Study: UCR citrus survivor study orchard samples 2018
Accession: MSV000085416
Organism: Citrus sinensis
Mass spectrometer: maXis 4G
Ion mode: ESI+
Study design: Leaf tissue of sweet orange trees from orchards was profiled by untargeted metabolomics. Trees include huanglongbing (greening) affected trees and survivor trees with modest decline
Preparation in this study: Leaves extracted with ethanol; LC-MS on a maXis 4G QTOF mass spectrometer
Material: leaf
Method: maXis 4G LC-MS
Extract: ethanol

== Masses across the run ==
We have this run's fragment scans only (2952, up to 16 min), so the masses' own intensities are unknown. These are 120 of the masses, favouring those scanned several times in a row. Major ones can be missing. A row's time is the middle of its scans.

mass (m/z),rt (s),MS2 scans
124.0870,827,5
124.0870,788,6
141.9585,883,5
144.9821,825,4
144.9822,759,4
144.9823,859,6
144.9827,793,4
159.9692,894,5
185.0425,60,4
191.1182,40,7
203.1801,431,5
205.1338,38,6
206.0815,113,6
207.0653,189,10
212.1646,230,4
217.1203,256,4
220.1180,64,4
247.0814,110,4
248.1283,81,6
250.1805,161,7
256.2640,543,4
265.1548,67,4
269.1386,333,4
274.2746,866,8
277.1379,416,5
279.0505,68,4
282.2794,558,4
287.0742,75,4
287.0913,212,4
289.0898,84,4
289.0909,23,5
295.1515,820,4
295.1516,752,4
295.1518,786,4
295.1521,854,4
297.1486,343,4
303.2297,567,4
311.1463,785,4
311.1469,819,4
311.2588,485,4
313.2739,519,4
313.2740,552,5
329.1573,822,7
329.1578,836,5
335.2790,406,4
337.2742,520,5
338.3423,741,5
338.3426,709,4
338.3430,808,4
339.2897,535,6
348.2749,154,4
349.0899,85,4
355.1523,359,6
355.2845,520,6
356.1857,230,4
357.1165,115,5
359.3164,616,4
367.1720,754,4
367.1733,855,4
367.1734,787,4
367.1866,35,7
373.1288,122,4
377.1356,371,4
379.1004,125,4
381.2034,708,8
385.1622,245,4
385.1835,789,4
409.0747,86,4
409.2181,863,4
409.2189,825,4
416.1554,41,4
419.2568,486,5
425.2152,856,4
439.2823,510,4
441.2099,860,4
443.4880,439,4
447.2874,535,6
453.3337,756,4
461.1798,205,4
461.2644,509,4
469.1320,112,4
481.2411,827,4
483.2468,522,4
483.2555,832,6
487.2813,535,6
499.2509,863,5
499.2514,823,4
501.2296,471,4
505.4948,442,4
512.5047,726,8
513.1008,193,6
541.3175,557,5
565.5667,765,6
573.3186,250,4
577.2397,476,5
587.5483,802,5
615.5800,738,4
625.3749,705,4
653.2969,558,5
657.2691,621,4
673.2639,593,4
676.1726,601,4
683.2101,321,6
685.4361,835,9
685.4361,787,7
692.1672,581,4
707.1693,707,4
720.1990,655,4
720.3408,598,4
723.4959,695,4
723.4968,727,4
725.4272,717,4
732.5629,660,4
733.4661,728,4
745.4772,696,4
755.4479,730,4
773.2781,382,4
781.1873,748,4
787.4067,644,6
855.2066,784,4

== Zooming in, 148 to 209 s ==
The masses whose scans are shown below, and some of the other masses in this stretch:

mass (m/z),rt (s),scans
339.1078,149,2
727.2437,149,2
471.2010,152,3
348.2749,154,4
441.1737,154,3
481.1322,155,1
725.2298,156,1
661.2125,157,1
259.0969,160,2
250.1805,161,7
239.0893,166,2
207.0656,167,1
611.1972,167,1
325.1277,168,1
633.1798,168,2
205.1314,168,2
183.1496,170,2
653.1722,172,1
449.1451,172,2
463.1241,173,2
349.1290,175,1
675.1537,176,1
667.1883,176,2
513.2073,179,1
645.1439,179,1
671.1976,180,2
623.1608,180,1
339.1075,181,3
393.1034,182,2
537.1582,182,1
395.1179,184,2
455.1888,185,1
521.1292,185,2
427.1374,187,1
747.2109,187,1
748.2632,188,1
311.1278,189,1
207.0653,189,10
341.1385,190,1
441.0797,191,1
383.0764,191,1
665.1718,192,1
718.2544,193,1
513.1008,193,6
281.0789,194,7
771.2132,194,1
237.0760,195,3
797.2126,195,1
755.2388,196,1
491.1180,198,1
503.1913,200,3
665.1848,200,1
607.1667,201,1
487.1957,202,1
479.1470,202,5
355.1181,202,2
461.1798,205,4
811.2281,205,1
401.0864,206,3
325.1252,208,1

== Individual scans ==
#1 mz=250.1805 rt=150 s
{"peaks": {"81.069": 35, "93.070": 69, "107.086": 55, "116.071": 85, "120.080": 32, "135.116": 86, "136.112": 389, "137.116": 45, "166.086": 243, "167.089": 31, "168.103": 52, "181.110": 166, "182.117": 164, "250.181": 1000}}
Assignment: C15H24NO2+; most likely C15H23NO2 as [M+H]+. No structure assigned. Likely class: Carboxylic acids and derivatives.
Peaks: 81.069 C6H9+ loss of C9H15NO2; 93.070 C7H9+ loss of C8H15NO2; 107.086 C8H11+ loss of C7H13NO2; 116.071 C5H10NO2+ loss of C10H14; 120.080 C8H10N+ loss of C7H14O2; 135.116 C10H15+ loss of C5H9NO2; 136.112 C9H14N+ loss of C6H10O2; 166.086 C9H12NO2+ loss of C6H12; 181.110 C10H15NO2+•; 182.117 C10H16NO2+ loss of C5H8; 250.181 C15H24NO2+ (precursor)

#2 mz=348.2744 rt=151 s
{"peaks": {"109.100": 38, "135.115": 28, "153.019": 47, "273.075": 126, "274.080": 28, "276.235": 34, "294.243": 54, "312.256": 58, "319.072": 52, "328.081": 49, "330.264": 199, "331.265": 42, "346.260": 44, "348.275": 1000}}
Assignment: Best ion formula, uncertain: C18H38NO5+.

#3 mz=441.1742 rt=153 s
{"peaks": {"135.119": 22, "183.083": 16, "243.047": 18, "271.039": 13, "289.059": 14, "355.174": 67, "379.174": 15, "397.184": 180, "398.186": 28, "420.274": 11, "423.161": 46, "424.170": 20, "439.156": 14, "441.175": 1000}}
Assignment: C19H30NaO10+; most likely C19H30O10 as [M+Na]+. No structure assigned.
Peaks: 243.047 C8H12NaO7+ loss of C11H18O3; 379.174 C18H28NaO7+ loss of CH2O3; 397.184 C18H30NaO8+ loss of CO2; 423.161 C19H28NaO9+ loss of H2O; 424.170 C19H29NaO9+•; 441.175 C19H30NaO10+ (precursor)

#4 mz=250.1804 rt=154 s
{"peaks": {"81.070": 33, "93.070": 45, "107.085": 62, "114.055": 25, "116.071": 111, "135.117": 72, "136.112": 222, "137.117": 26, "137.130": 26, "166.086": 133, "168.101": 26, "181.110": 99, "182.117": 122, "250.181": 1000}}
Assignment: C15H24NO2+; most likely C15H23NO2 as [M+H]+. No structure assigned. Likely class: Carboxylic acids and derivatives.
Peaks: 81.070 C6H9+ loss of C9H15NO2; 93.070 C7H9+ loss of C8H15NO2; 107.085 C8H11+ loss of C7H13NO2; 114.055 C5H8NO2+ loss of C10H16; 116.071 C5H10NO2+ loss of C10H14; 135.117 C10H15+ loss of C5H9NO2; 136.112 C9H14N+ loss of C6H10O2; 166.086 C9H12NO2+ loss of C6H12; 181.110 C10H15NO2+•; 182.117 C10H16NO2+ loss of C5H8; 250.181 C15H24NO2+ (precursor)

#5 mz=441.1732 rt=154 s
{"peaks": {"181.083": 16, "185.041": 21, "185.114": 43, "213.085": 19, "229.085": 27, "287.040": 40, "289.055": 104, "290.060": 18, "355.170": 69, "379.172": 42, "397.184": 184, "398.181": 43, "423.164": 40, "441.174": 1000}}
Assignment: Best ion formula, uncertain: C19H30NaO10+.
Peaks: 181.083 C8H14NaO3+; 185.041 C6H10NaO5+; 229.085 C14H13O3+; 287.040 C11H11O9+; 289.055 C11H13O9+ loss of C8H17NaO; 379.172 C18H28NaO7+ loss of CH2O3; 397.184 C18H30NaO8+ loss of CO2; 441.174 C19H30NaO10+ (precursor)

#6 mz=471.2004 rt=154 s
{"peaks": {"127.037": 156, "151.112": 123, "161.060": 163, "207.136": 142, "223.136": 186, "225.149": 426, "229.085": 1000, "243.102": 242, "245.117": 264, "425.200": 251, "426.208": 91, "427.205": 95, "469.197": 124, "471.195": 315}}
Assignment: Best ion formula, uncertain: C26H31O8+.
Candidates for C26H30O8 [M+H]+, with the chance of each: 26% Limonin, CC1(C)OC2CC(=O)OCC23C1CC(=O)C1(C)C3CCC2(C)C(c3ccoc3)OC(=O)C3OC321; 74% other
Peaks: 151.112 C10H15O+; 161.060 C10H9O2+; 225.149 C13H21O3+; 229.085 C14H13O3+; 243.102 C15H15O3+; 245.117 C15H17O3+; 471.195 C26H31O8+ (precursor)

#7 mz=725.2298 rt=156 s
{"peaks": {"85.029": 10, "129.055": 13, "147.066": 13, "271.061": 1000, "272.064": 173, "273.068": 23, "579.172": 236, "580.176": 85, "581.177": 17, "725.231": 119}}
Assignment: [M+H]+ of C33H40O18; probably Ligustroflavone, CC1OC(OCC2OC(Oc3cc(O)c4c(=O)cc(-c5ccc(O)cc5)oc4c3)C(OC3OC(C)C(O)C(O)C3O)C(O)C2O)C(O)C(O)C1O or a near isomer. Likely class: Flavonoids.
Candidates for C33H40O18 [M+H]+, with the chance of each: 19% Ligustroflavone, CC1OC(OCC2OC(Oc3cc(O)c4c(=O)cc(-c5ccc(O)cc5)oc4c3)C(OC3OC(C)C(O)C(O)C3O)C(O)C2O)C(O)C(O)C1O; 81% other
Peaks: 271.061 C15H11O5+; 579.172 C27H31O14+ loss of C6H10O4; 725.231 C33H41O18+ (precursor)

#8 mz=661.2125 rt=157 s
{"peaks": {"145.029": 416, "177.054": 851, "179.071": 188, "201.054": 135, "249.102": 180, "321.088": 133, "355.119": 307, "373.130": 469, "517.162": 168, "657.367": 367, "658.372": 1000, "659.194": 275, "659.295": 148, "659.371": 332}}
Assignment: Ion formula C32H37O15+; adduct and structure open. A better scan would help confirm this.

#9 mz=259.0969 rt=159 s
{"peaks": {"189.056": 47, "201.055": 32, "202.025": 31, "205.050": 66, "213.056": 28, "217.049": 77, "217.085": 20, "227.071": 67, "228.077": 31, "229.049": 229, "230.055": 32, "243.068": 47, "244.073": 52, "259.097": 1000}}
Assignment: Ion formula C15H15O4+; adduct and structure open. Likely class: Coumarins and derivatives.
Peaks: 201.055 C12H9O3+ loss of C3H6O; 202.025 C11H6O4+•; 205.050 C11H9O4+ loss of C4H6; 217.049 C12H9O4+ loss of C3H6; 217.085 C13H13O3+ loss of C2H2O; 227.071 C14H11O3+ loss of CH4O; 229.049 C13H9O4+ loss of C2H6; 244.073 C14H12O4+•; 259.097 C15H15O4+ (precursor)

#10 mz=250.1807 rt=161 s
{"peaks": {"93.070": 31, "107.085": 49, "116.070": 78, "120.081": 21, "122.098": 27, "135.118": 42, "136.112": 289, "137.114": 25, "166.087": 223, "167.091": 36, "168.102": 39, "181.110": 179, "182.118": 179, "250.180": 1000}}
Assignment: C15H24NO2+; most likely C15H23NO2 as [M+H]+. No structure assigned. Likely class: Carboxylic acids and derivatives.
Peaks: 93.070 C7H9+ loss of C8H15NO2; 107.085 C8H11+ loss of C7H13NO2; 116.070 C5H10NO2+ loss of C10H14; 120.081 C8H10N+ loss of C7H14O2; 136.112 C9H14N+ loss of C6H10O2; 166.087 C9H12NO2+ loss of C6H12; 168.102 C9H14NO2+ loss of C6H10; 181.110 C10H15NO2+•; 182.118 C10H16NO2+ loss of C5H8; 250.180 C15H24NO2+ (precursor)

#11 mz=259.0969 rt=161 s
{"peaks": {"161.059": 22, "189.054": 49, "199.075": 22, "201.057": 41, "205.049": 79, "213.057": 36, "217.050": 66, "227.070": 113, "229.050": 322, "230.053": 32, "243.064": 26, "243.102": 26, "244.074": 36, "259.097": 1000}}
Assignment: Ion formula C15H15O4+; adduct and structure open. Likely class: Coumarins and derivatives.
Peaks: 161.059 C10H9O2+ loss of C5H6O2; 189.054 C11H9O3+ loss of C4H6O; 199.075 C13H11O2+ loss of C2H4O2; 205.049 C11H9O4+ loss of C4H6; 217.050 C12H9O4+ loss of C3H6; 227.070 C14H11O3+ loss of CH4O; 229.050 C13H9O4+ loss of C2H6; 243.064 C14H11O4+ loss of CH4; 244.074 C14H12O4+•; 259.097 C15H15O4+ (precursor)

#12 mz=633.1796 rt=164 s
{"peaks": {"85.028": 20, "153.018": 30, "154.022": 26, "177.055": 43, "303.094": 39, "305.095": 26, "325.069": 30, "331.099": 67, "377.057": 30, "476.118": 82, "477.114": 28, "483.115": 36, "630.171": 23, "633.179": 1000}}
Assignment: Low-mass fragments fit 85.028 C4H5O2+. Formula: undetermined. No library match.

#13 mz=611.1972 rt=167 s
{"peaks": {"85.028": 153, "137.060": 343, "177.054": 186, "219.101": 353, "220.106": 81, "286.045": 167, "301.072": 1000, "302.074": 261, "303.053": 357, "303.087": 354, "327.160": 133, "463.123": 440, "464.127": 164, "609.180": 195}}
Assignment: [M+H]+ of C28H34O15; probably Hesperidin, COc1ccc(C2CC(=O)c3c(O)cc(OC4OC(COC5OC(C)C(O)C(O)C5O)C(O)C(O)C4O)cc3O2)cc1O or a near isomer. Likely class: Flavonoids.
Candidates for C28H34O15 [M+H]+, with the chance of each: 33% Hesperidin, COc1ccc(C2CC(=O)c3c(O)cc(OC4OC(COC5OC(C)C(O)C(O)C5O)C(O)C(O)C4O)cc3O2)cc1O; 4% Neohesperidin, COc1ccc(C2CC(=O)c3c(O)cc(OC4OC(CO)C(O)C(O)C4OC4OC(C)C(O)C(O)C4O)cc3O2)cc1O; 4% Clematin, COc1cc(C2CC(=O)c3c(O)cc(OC4OC(COC5OC(C)C(O)C(O)C5O)C(O)C(O)C4O)cc3O2)ccc1O; 4% COc1ccc(C=CC(=O)c2c(O)cc(OC3OC(CO)C(O)C(O)C3OC3OC(C)C(O)C(O)C3O)cc2O)cc1O; 55% other
Peaks: 85.028 C4H5O2+; 137.060 C8H9O2+; 177.054 C10H9O3+; 219.101 C13H15O3+; 301.072 C16H13O6+; 303.087 C16H15O6+; 327.160 C20H23O4+; 463.123 C22H23O11+ loss of C6H12O4

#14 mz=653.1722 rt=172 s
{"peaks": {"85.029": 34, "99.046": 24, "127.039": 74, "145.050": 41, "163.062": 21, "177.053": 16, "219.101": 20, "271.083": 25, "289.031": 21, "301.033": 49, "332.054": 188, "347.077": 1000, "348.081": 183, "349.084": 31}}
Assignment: Ion formula C29H33O17+; adduct and structure open.
Peaks: 127.039 C6H7O3+; 145.050 C6H9O4+; 301.033 C15H9O7+; 332.054 C16H12O8+•; 347.077 C17H15O8+

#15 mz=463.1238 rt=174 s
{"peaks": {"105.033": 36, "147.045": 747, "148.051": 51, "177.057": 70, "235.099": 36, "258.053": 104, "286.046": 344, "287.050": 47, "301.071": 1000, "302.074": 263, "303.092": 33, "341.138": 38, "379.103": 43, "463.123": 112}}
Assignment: Ion formula C22H23O11+; adduct and structure open. Likely class: Flavonoids.
Peaks: 147.045 C9H7O2+; 258.053 C14H10O5+•; 286.046 C15H10O6+•; 301.071 C16H13O6+ loss of C6H10O5; 379.103 C18H19O9+ loss of C4H4O2; 463.123 C22H23O11+ (precursor)

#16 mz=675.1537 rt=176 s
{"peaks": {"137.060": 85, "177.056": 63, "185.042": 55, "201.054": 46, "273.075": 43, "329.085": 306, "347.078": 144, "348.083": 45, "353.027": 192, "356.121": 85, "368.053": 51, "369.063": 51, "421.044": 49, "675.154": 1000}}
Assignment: [M+Na]+ of C29H32O17; a weak lead is COc1cc(-c2oc3c(OC)c(O)cc(O)c3c(=O)c2OC2OC(COC(=O)CC(C)(O)CC(=O)O)C(O)C(O)C2O)ccc1O or something close to it.
Candidates for C29H32O17 [M+Na]+, with the chance of each: 24% COc1cc(-c2oc3c(OC)c(O)cc(O)c3c(=O)c2OC2OC(COC(=O)CC(C)(O)CC(=O)O)C(O)C(O)C2O)ccc1O; 76% other
Peaks: 137.060 C8H9O2+; 185.042 C6H10NaO5+; 201.054 C12H9O3+; 273.075 C15H13O5+; 353.027 C16H10NaO8+; 356.121 C27H16O+•; 368.053 C19H12O8+•; 369.063 C10H18NaO13+; 675.154 C29H32NaO17+ (precursor)

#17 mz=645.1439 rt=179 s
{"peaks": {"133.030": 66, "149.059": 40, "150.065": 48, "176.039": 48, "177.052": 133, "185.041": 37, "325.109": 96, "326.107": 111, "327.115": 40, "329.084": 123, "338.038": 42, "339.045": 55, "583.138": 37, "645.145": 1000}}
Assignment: Best ion formula, uncertain: C28H30NaO16+.
Peaks: 177.052 C8H10NaO3+; 185.041 C6H10NaO5+; 329.084 C12H18NaO9+; 338.038 C16H11NaO7+•; 645.145 C28H30NaO16+ (precursor)

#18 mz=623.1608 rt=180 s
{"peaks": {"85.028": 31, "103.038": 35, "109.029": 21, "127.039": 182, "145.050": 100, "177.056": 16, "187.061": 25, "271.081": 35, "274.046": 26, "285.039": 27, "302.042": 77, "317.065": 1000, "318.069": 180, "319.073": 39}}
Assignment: [M+H]+ of C28H30O16; a weak lead is COc1cc(-c2oc3cc(O)cc(O)c3c(=O)c2OC2OC(COC(=O)CC(C)(O)CC(=O)O)C(O)C(O)C2O)ccc1O or something close to it.
Peaks: 127.039 C6H7O3+; 145.050 C6H9O4+; 317.065 C16H13O7+

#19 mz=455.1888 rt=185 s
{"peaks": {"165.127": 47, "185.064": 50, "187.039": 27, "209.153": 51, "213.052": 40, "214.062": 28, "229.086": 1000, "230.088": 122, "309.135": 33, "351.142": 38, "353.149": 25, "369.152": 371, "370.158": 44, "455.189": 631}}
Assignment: C20H32NaO10+; most likely C20H32O10 as [M+Na]+. No structure assigned.
Peaks: 165.127 C11H17O+; 209.153 C13H21O2+; 229.086 C14H13O3+; 455.189 C20H32NaO10+ (precursor)

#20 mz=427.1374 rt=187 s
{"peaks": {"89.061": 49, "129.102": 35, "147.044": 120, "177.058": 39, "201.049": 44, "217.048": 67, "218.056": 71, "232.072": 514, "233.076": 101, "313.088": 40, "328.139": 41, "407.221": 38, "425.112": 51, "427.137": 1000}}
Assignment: Best ion formula, uncertain: C21H24NaO8+.
Candidates for C21H24O8 [M+Na]+, with the chance of each: 14% Nitidanin, COc1cc(C2Oc3cc(C=CCO)cc(OC)c3OC2CO)cc(OC)c1O; 3% COc1cc(C(=O)C(CO)Oc2c(OC)cc(C=CCO)cc2OC)ccc1O; 83% other
Peaks: 147.044 C9H7O2+; 217.048 C12H9O4+; 218.056 C12H10O4+•; 232.072 C13H12O4+•; 313.088 C12H18NaO8+ loss of C9H6; 427.137 C21H24NaO8+ (precursor)

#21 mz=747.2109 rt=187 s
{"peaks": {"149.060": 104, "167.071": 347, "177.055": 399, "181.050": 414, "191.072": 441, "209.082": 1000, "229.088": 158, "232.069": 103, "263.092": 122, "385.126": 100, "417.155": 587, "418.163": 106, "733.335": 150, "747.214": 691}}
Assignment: Best ion formula, uncertain: C33H40NaO18+.
Peaks: 149.060 C9H9O2+; 167.071 C9H11O3+; 177.055 C10H9O3+; 181.050 C9H9O4+; 209.082 C11H13O4+; 232.069 C11H13NaO4+•; 263.092 C14H15O5+; 417.155 C22H25O8+; 418.163 C22H26O8+•; 747.214 C33H40NaO18+ (precursor)

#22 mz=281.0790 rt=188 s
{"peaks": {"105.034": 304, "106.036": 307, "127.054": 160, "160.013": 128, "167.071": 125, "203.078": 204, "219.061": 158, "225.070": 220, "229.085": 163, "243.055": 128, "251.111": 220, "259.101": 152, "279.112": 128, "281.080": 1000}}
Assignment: Best ion formula, uncertain: C15H14NaO4+. A better scan would help confirm this.

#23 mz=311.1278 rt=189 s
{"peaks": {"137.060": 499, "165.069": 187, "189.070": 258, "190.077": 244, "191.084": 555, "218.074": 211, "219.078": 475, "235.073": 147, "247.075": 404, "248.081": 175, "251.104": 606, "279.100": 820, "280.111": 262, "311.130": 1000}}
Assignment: Neutral losses: C6H10O4 to 165.069. Low-mass fragments fit 137.060 C8H9O2+. Formula: undetermined. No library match.

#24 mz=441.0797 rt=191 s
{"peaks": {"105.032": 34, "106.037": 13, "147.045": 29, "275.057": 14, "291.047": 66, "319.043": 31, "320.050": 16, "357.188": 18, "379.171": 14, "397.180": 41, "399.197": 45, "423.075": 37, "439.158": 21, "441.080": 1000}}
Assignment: Best ion formula, uncertain: C20H18NaO10+.

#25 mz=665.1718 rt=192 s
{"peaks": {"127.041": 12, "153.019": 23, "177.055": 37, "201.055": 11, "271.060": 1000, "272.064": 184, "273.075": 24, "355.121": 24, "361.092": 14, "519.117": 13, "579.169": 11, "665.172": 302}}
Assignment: [M+H]+ of C30H32O17; a weak lead is Apigenin 7-(6''-malonylneohesperidoside), CC1OC(OC2C(Oc3cc(O)c4c(=O)cc(-c5ccc(O)cc5)oc4c3)OC(COC(=O)CC(=O)O)C(O)C2O)C(O)C(O)C1O or something close to it. Likely class: Flavonoids.
Candidates for C30H32O17 [M+H]+, with the chance of each: 29% Apigenin 7-(6''-malonylneohesperidoside), CC1OC(OC2C(Oc3cc(O)c4c(=O)cc(-c5ccc(O)cc5)oc4c3)OC(COC(=O)CC(=O)O)C(O)C2O)C(O)C(O)C1O; 71% other
Peaks: 271.060 C15H11O5+; 665.172 C30H33O17+ (precursor)

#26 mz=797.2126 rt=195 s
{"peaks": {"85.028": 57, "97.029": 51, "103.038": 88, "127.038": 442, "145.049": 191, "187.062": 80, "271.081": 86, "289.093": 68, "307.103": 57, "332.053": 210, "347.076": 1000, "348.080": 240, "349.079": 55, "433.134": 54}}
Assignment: C35H41O21+; most likely C35H40O21 as [M+H]+. No structure assigned.
Peaks: 85.028 C4H5O2+; 97.029 C5H5O2+; 103.038 C4H7O3+; 127.038 C6H7O3+; 145.049 C6H9O4+; 271.081 C12H15O7+; 289.093 C12H17O8+; 307.103 C12H19O9+; 332.053 C16H12O8+•; 347.076 C17H15O8+; 433.134 C18H25O12+

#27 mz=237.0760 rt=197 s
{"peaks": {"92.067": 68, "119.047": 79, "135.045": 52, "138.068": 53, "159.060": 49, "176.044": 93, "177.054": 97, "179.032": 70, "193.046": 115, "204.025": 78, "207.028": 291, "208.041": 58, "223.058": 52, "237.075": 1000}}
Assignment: Ion formula C12H13O5+; adduct and structure open.

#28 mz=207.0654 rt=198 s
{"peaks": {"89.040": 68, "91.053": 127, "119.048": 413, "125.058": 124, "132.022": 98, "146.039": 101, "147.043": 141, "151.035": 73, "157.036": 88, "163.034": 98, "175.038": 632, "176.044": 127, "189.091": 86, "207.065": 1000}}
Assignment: Ion formula C11H11O4+; adduct and structure open.

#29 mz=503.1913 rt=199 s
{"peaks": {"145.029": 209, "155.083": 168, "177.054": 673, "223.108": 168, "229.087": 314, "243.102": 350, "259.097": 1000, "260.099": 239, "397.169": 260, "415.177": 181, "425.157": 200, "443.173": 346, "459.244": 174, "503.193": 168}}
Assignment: Best ion formula, uncertain: C26H31O10+. A better scan would help confirm this.
Peaks: 145.029 C9H5O2+; 177.054 C10H9O3+; 243.102 C15H15O3+; 259.097 C15H15O4+; 415.177 C23H27O7+ loss of C3H4O3; 503.193 C26H31O10+ (precursor)

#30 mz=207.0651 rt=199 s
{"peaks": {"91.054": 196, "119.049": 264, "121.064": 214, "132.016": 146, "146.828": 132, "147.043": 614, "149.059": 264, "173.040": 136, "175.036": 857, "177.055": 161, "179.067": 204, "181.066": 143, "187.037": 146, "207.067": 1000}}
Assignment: Neutral losses: CH2O to 177.055, C2H4O2 to 147.043, C3H2O3 to 121.064. Low-mass fragments fit 91.054 C7H7+. Often a marker: 91.054 (benzyl or tropylium); isomers are possible. Formula: undetermined. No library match.

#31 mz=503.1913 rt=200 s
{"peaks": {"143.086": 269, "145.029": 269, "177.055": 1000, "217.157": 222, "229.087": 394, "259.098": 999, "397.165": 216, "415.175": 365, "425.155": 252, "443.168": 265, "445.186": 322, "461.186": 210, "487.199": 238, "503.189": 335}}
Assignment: C26H31O10+; most likely C26H30O10 as [M+H]+. No structure assigned.
Peaks: 143.086 C11H11+; 145.029 C9H5O2+; 177.055 C10H9O3+; 229.087 C14H13O3+; 397.165 C23H25O6+ loss of C3H6O4; 415.175 C23H27O7+ loss of C3H4O3; 443.168 C24H27O8+ loss of C2H4O2; 445.186 C24H29O8+ loss of C2H2O2; 503.189 C26H31O10+ (precursor)

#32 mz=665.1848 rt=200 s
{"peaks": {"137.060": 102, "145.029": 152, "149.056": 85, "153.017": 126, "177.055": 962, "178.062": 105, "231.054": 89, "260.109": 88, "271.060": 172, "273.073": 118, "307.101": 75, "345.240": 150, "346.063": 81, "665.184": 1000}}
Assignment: Ion formula C32H34NaO14+; adduct and structure open. Another ion of the same compound would help confirm this.
Peaks: 137.060 C8H9O2+; 145.029 C9H5O2+; 149.056 C7H10NaO2+; 177.055 C10H9O3+; 178.062 C10H10O3+•; 271.060 C15H11O5+; 273.073 C13H14NaO5+; 665.184 C32H34NaO14+ (precursor)

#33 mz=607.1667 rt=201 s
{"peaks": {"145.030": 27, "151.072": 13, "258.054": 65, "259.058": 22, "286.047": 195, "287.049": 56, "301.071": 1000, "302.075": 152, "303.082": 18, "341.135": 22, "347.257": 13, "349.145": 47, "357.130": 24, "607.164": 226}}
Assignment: C28H31O15+; most likely C28H30O15 as [M+H]+. No structure assigned. A better scan would help confirm this.
Peaks: 286.047 C15H10O6+•; 301.071 C16H13O6+; 349.145 C22H21O4+; 607.164 C28H31O15+ (precursor)

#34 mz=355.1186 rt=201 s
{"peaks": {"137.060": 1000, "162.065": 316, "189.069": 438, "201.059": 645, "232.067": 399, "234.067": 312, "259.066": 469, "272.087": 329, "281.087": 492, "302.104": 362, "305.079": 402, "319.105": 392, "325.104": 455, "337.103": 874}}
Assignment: Best ion formula, uncertain: C20H19O6+. Some main peaks are unassigned, so the spectrum may be mixed.

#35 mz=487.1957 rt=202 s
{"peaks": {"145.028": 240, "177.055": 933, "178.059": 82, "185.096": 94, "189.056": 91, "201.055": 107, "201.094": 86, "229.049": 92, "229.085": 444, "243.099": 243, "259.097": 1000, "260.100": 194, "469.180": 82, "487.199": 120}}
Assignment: Best ion formula, uncertain: C26H31O9+.
Peaks: 145.028 C9H5O2+; 177.055 C10H9O3+; 185.096 C13H13O+; 201.055 C12H9O3+; 229.049 C13H9O4+; 229.085 C14H13O3+; 259.097 C15H15O4+; 487.199 C26H31O9+ (precursor)

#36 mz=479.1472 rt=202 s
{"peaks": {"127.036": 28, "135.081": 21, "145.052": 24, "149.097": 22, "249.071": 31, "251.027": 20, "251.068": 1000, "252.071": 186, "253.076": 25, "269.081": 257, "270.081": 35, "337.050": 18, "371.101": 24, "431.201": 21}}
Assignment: Best ion formula, uncertain: C28H24NaO6+. A better scan would help confirm this.
Peaks: 251.068 C14H12NaO3+; 269.081 C16H13O4+

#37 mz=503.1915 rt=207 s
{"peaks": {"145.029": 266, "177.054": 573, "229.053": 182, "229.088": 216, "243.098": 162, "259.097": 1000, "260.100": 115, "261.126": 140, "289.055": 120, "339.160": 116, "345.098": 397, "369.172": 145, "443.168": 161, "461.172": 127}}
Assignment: Best ion formula, uncertain: C26H31O10+.
Peaks: 145.029 C9H5O2+; 177.054 C10H9O3+; 259.097 C15H15O4+; 261.126 C19H17O+; 289.055 C11H13O9+; 339.160 C21H23O4+ loss of C5H8O6; 345.098 C18H17O7+ loss of C8H14O3; 443.168 C24H27O8+ loss of C2H4O2

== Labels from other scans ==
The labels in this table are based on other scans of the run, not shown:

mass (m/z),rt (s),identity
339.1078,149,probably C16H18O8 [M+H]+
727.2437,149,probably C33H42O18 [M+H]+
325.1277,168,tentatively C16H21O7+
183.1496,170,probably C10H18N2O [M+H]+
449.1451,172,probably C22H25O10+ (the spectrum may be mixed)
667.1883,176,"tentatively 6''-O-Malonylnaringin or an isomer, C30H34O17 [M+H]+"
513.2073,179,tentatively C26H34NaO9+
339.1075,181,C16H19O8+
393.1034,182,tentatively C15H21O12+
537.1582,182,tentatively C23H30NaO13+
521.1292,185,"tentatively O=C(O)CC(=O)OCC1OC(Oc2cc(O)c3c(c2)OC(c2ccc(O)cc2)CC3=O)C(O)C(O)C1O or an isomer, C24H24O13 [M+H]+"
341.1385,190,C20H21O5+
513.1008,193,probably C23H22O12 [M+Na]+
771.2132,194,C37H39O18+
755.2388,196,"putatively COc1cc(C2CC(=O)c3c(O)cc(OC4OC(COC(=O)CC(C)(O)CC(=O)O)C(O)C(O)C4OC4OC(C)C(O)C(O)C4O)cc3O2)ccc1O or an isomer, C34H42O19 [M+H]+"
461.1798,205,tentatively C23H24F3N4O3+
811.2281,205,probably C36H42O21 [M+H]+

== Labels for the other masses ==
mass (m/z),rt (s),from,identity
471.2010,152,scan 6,tentatively C26H31O8+
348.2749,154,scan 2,tentatively C18H38NO5+
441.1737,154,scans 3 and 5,probably C19H30O10 [M+Na]+
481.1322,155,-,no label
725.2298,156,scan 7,"likely Ligustroflavone or an isomer, C33H40O18 [M+H]+"
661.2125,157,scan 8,probably C32H37O15+
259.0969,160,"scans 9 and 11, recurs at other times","C15H15O4+ (perhaps background, or a peak's tail)"
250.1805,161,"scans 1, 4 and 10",probably C15H23NO2 [M+H]+
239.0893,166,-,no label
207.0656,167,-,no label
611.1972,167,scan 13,"likely Hesperidin or an isomer, C28H34O15 [M+H]+"
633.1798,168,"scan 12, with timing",probably [M+Na]+ of the molecule that gives 611.1972 (likely Hesperidin or an isomer)
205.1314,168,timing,probably [M+Na]+ of the molecule that gives 183.1496 (C10H18N2O)
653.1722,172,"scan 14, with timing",probably [M+H]+ of the molecule that gives 675.1537 (C29H32O17)
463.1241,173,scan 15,C22H23O11+
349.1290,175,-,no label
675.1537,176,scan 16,"tentatively COc1cc(-c2oc3c(OC)c(O)cc(O)c3c(=O)c2OC2OC(COC(=O)CC(C)(O)CC(=O)O)C(O)C(O)C2O)ccc1O or an isomer, C29H32O17 [M+Na]+"
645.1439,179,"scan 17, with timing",probably [M+Na]+ of the molecule that gives 623.1608 (C28H30O16)
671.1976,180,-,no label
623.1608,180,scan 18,"tentatively COc1cc(-c2oc3cc(O)cc(O)c3c(=O)c2OC2OC(COC(=O)CC(C)(O)CC(=O)O)C(O)C(O)C2O)ccc1O or an isomer, C28H30O16 [M+H]+"
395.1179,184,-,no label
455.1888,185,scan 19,probably C20H32O10 [M+Na]+
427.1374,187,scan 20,tentatively C21H24NaO8+
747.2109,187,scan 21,tentatively C33H40NaO18+
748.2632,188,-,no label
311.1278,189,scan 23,no label
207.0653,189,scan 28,probably C11H11O4+
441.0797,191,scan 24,tentatively C20H18NaO10+
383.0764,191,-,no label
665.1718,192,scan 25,"tentatively Apigenin 7-(6''-malonylneohesperidoside) or an isomer, C30H32O17 [M+H]+"
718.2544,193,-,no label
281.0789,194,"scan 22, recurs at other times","tentatively C15H14NaO4+ (perhaps background, or a peak's tail)"
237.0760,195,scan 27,probably C12H13O5+
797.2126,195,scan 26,probably C35H40O21 [M+H]+
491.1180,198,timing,probably [M+H]+ of the molecule that gives 513.1008 (C23H22O12)
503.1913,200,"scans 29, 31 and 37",probably C26H30O10 [M+H]+
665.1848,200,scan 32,probably C32H34NaO14+
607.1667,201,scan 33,probably C28H30O15 [M+H]+
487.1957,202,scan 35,tentatively C26H31O9+
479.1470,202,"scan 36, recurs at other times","tentatively C28H24NaO6+ (perhaps background, or a peak's tail)"
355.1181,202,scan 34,tentatively C20H19O6+ (the spectrum may be mixed)
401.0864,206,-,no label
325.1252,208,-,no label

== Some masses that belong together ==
- At 167 s, 2 masses probably come from one molecule, likely Hesperidin or an isomer (C28H34O15): 611.1972 [M+H]+ and 633.1798 [M+Na]+.
- At 170 s, 2 masses probably come from one molecule, C10H18N2O: 183.1496 [M+H]+ and 205.1314 [M+Na]+.
- At 176 s, 2 masses probably come from one molecule, tentatively COc1cc(-c2oc3c(OC)c(O)cc(O)c3c(=O)c2OC2OC(COC(=O)CC(C)(O)CC(=O)O)C(O)C(O)C2O)ccc1O or an isomer (C29H32O17): 675.1537 [M+Na]+ and 653.1722 [M+H]+.
- At 180 s, 2 masses probably come from one molecule, tentatively COc1cc(-c2oc3cc(O)cc(O)c3c(=O)c2OC2OC(COC(=O)CC(C)(O)CC(=O)O)C(O)C(O)C2O)ccc1O or an isomer (C28H30O16): 623.1608 [M+H]+ and 645.1439 [M+Na]+.
- At 193 s, 2 masses probably come from one molecule, C23H22O12: 513.1008 [M+Na]+ and 491.1180 [M+H]+.